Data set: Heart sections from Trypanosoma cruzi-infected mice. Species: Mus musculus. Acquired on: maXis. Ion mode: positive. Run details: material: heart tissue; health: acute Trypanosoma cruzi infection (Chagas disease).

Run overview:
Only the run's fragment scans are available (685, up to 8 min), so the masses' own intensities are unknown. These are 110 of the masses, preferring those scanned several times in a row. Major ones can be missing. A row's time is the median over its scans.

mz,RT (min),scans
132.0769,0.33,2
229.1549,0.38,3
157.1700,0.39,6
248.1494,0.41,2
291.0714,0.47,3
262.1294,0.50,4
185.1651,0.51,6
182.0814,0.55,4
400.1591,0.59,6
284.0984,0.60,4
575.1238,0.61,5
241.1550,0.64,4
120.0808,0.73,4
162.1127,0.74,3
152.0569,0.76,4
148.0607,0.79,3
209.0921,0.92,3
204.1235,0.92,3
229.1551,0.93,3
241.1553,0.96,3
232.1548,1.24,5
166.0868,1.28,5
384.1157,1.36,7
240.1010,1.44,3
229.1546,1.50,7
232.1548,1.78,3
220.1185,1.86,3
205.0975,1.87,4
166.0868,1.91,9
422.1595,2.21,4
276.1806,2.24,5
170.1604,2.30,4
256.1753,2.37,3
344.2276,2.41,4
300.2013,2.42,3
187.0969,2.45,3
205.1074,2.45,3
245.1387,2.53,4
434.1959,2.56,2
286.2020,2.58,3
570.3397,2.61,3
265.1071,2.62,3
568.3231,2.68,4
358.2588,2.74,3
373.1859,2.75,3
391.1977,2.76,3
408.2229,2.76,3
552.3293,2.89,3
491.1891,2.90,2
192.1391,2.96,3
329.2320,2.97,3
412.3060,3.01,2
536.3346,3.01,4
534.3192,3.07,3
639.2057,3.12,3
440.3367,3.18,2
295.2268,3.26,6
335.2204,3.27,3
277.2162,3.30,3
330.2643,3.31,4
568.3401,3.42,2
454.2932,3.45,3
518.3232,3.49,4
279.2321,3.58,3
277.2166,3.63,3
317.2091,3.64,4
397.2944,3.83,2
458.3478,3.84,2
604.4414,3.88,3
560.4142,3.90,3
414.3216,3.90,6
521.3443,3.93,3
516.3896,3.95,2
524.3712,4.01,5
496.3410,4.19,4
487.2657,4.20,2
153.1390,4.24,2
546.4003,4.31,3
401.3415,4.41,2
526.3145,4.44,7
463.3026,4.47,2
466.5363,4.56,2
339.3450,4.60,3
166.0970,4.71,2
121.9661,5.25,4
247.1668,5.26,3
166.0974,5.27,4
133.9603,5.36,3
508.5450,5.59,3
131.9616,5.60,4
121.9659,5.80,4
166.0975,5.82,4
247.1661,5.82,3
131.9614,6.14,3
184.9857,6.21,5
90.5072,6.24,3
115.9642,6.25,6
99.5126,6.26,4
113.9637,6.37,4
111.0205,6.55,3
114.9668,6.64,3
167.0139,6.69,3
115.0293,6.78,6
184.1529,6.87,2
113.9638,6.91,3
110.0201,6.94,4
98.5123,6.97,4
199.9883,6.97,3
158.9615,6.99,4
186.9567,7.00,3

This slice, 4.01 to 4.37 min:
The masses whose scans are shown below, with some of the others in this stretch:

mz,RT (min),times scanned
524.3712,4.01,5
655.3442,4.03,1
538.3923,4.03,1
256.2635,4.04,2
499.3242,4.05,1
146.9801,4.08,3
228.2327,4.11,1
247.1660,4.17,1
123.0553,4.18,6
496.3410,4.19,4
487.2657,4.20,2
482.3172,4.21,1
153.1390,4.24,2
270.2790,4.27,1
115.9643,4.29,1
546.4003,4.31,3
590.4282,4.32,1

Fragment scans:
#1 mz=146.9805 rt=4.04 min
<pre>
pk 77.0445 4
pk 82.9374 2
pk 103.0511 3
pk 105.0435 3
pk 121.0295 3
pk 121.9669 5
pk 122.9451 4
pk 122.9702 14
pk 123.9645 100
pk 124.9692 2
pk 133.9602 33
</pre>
Likely inorganic or metal-containing ion. Confidence 0.80.

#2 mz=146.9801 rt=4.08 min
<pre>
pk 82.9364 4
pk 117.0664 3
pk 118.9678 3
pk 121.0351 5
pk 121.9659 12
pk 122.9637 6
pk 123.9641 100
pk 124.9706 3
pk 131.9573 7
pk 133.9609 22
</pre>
Likely inorganic or metal-containing ion. Confidence 0.80.

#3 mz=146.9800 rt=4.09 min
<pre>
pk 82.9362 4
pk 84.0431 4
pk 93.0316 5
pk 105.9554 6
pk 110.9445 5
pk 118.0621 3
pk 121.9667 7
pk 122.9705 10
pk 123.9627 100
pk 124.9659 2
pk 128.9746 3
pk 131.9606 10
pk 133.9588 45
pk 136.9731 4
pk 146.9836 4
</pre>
Likely inorganic or metal-containing ion. Confidence 0.80.

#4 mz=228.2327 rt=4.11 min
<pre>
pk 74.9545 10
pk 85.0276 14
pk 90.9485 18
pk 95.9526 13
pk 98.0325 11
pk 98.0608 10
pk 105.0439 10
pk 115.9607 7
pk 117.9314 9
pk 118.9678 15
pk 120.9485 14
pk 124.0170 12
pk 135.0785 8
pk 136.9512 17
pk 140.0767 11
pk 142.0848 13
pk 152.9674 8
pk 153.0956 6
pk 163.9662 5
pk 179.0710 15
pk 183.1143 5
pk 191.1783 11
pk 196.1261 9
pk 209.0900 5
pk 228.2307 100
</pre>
Ion formula probably C14H30NO+. This scan alone may not settle the call. Some main peaks are unassigned, so the spectrum may be mixed.

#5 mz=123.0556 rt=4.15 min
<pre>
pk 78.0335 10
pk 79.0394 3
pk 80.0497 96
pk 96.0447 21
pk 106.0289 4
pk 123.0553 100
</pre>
Losses from the precursor: HCN to 96.0447, HNCO to 80.0497, CH3NO to 78.0335. [M+H]+ of C6H6N2O, probably Nicotinamide, NC(=O)c1cccnc1. Confidence 0.90.
Possible structures for C6H6N2O [M+H]+ (probability): Nicotinamide, NC(=O)c1cccnc1 90% | none of these 10%

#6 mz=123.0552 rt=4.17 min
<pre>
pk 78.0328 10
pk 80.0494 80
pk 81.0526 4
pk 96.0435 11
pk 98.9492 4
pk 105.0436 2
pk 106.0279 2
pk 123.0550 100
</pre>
Losses from the precursor: HCN to 96.0435, HNCO to 80.0494, CH3NO to 78.0328. [M+H]+ of C6H6N2O, probably Nicotinamide, NC(=O)c1cccnc1. Confidence 0.90.
Possible structures for C6H6N2O [M+H]+ (probability): Nicotinamide, NC(=O)c1cccnc1 90% | none of these 10%

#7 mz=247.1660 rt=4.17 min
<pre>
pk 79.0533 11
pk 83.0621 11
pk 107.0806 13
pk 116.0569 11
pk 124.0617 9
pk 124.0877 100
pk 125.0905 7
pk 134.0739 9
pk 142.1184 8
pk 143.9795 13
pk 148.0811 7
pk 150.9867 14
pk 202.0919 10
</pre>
Ion formula C12H19N6+; adduct and structure open. This scan alone may not settle the call. Confidence 0.92.

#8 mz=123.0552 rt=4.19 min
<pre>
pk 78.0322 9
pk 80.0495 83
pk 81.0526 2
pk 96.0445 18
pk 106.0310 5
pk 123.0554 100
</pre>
Losses from the precursor: HCN to 96.0445, HNCO to 80.0495. [M+H]+ of C6H6N2O, probably Nicotinamide, NC(=O)c1cccnc1. Confidence 0.90. Likely class: Pyridines and derivatives.
Possible structures for C6H6N2O [M+H]+ (probability): Nicotinamide, NC(=O)c1cccnc1 90% | none of these 10%

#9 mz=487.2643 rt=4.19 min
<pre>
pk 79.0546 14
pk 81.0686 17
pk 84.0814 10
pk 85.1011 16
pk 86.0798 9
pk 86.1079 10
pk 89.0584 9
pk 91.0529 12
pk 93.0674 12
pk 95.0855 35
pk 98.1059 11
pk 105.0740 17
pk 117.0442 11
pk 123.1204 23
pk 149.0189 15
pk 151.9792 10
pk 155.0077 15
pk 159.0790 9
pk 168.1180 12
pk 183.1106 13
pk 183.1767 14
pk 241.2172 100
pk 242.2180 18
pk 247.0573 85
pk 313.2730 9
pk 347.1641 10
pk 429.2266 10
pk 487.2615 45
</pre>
Small ions: 95.0855 C7H11+, 89.0584 C4H9O2+, 85.1011 C6H13+, 84.0814 C5H10N+, 79.0546 C6H7+. No confident formula. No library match.

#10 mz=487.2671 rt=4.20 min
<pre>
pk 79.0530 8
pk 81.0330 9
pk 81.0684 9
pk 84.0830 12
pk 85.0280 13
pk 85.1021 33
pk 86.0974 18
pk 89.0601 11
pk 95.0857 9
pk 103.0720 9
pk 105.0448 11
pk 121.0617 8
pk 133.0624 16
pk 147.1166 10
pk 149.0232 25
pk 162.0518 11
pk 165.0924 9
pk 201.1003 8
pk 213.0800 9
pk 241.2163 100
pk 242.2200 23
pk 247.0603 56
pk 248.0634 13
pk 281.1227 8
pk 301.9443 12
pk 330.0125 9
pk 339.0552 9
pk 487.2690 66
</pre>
Small ions: 147.1166 C11H15+, 95.0857 C7H11+, 89.0601 C4H9O2+, 86.0974 C5H12N+, 85.1021 C6H13+. No confident formula. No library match.

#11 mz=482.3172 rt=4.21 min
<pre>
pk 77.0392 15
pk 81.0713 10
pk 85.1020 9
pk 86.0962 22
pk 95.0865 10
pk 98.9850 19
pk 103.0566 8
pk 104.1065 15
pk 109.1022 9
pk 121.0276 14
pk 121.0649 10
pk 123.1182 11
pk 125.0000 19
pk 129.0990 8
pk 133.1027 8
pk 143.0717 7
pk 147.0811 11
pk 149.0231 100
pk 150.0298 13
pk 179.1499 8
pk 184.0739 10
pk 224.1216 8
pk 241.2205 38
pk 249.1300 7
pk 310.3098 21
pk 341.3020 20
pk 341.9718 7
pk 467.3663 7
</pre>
Small ions: 123.1182 C9H15+, 104.1065 C5H14NO+, 86.0962 C5H12N+, 81.0713 C6H9+, 77.0392 C6H5+. No confident formula. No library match.

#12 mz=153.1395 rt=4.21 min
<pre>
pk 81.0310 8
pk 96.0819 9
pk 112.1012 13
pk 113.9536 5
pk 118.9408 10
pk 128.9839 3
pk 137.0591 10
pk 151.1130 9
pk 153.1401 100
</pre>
Small ions: 96.0819 C6H10N+. No confident formula. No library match.

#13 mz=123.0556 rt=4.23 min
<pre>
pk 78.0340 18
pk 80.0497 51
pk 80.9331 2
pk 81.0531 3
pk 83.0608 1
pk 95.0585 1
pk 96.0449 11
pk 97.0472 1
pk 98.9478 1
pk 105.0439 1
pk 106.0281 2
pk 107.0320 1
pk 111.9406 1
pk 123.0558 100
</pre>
Losses from the precursor: HCN to 96.0449, HNCO to 80.0497, CH3NO to 78.0340. [M+H]+ of C6H6N2O, probably Nicotinamide, NC(=O)c1cccnc1. Confidence 0.89.
Possible structures for C6H6N2O [M+H]+ (probability): Nicotinamide, NC(=O)c1cccnc1 89% | none of these 11%

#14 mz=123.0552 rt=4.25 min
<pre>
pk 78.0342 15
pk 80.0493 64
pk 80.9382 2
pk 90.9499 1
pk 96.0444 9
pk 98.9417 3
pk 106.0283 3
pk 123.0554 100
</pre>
Losses from the precursor: HCN to 96.0444, HNCO to 80.0493, CH3NO to 78.0342. [M+H]+ of C6H6N2O, probably Nicotinamide, NC(=O)c1cccnc1. Confidence 0.89.
Possible structures for C6H6N2O [M+H]+ (probability): Nicotinamide, NC(=O)c1cccnc1 89% | none of these 11%

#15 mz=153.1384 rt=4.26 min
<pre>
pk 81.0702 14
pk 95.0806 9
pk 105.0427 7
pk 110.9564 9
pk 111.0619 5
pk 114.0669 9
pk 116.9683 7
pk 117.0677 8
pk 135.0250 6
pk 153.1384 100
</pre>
Ion formula probably C9H17N2+.

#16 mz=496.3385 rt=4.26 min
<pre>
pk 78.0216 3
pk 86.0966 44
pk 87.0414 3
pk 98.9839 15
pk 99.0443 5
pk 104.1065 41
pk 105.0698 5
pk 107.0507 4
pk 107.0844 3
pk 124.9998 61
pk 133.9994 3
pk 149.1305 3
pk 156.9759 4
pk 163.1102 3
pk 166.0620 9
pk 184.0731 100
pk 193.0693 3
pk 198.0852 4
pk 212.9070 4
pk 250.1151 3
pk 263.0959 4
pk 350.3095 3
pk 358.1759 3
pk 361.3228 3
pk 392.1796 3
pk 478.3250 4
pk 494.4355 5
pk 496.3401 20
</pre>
Level 3: LPC 16:0 | C24H50NO7P | [M+H]+.

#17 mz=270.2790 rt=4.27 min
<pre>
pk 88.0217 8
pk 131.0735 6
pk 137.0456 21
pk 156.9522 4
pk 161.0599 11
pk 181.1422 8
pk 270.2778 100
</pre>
Ion formula probably C17H36NO+. This scan alone may not settle the call.

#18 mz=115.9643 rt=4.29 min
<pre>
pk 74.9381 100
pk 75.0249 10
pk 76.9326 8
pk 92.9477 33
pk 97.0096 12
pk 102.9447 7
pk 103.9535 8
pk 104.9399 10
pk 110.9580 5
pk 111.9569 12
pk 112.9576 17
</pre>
Likely inorganic or metal-containing ion. Confidence 0.80.

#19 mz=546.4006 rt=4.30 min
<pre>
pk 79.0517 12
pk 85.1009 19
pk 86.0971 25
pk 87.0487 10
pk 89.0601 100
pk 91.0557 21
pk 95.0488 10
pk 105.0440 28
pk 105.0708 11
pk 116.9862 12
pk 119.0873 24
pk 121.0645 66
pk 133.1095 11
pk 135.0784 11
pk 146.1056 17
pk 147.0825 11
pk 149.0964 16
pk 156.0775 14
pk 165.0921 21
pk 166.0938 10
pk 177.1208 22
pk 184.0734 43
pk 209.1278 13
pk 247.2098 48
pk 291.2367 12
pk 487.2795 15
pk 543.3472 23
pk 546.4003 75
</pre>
Small ions: 89.0601 C4H9O2+, 86.0971 C5H12N+, 85.1009 C6H13+. No confident formula. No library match.

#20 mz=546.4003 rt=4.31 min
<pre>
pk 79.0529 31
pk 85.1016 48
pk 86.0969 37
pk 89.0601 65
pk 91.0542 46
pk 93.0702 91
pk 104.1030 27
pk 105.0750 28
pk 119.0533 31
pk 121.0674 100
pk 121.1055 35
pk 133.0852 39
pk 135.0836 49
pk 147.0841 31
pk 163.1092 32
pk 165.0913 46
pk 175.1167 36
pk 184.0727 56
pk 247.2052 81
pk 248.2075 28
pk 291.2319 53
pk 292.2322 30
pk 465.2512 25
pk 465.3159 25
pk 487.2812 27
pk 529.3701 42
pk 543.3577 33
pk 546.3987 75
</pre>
Losses from the precursor: NH3 to 529.3701. Small ions: 93.0702 C7H9+, 91.0542 C7H7+, 89.0601 C4H9O2+, 86.0969 C5H12N+, 85.1016 C6H13+. No confident formula. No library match.

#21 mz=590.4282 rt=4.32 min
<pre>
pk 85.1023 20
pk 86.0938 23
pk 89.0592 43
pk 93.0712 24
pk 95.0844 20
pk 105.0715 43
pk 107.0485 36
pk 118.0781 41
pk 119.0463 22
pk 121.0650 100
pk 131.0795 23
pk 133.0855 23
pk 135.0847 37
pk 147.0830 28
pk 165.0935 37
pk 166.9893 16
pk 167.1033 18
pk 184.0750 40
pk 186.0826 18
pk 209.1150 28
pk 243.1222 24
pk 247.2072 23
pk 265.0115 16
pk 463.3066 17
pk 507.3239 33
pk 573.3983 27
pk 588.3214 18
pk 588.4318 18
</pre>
Losses from the precursor: NH3 to 573.3983. Small ions: 93.0712 C7H9+, 89.0592 C4H9O2+, 85.1023 C6H13+. No confident formula. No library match.

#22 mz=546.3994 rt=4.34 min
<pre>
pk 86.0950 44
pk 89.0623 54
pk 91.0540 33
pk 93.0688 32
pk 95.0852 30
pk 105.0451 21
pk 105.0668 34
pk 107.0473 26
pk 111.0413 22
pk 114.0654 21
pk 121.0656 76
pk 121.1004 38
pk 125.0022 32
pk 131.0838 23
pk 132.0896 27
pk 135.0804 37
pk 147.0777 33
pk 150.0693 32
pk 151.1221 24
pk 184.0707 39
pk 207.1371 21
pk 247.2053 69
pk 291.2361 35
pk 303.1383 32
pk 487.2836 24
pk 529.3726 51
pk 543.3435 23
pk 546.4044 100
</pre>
Losses from the precursor: NH3 to 529.3726. Small ions: 86.0950 C5H12N+. No confident formula. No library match.

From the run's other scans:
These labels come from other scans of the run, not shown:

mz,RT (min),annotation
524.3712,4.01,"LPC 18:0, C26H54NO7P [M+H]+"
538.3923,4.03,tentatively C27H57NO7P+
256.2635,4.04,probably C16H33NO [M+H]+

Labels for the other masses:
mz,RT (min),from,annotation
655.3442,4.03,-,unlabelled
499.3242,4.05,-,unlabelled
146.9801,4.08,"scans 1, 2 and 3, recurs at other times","probably an inorganic or metal-containing ion (perhaps background, or a peak's tail)"
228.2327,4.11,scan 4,tentatively C14H30NO+ (the spectrum may be mixed)
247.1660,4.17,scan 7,probably C12H19N6+
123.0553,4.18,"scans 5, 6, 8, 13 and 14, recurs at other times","likely Nicotinamide, C6H6N2O [M+H]+ (perhaps background, or a peak's tail)"
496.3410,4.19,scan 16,"LPC 16:0, C24H50NO7P [M+H]+"
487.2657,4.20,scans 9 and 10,unlabelled
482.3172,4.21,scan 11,unlabelled
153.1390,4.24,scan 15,tentatively C9H17N2+
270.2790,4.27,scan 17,tentatively C17H36NO+
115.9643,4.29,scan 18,probably an inorganic or metal-containing ion
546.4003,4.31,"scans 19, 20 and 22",unlabelled
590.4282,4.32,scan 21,unlabelled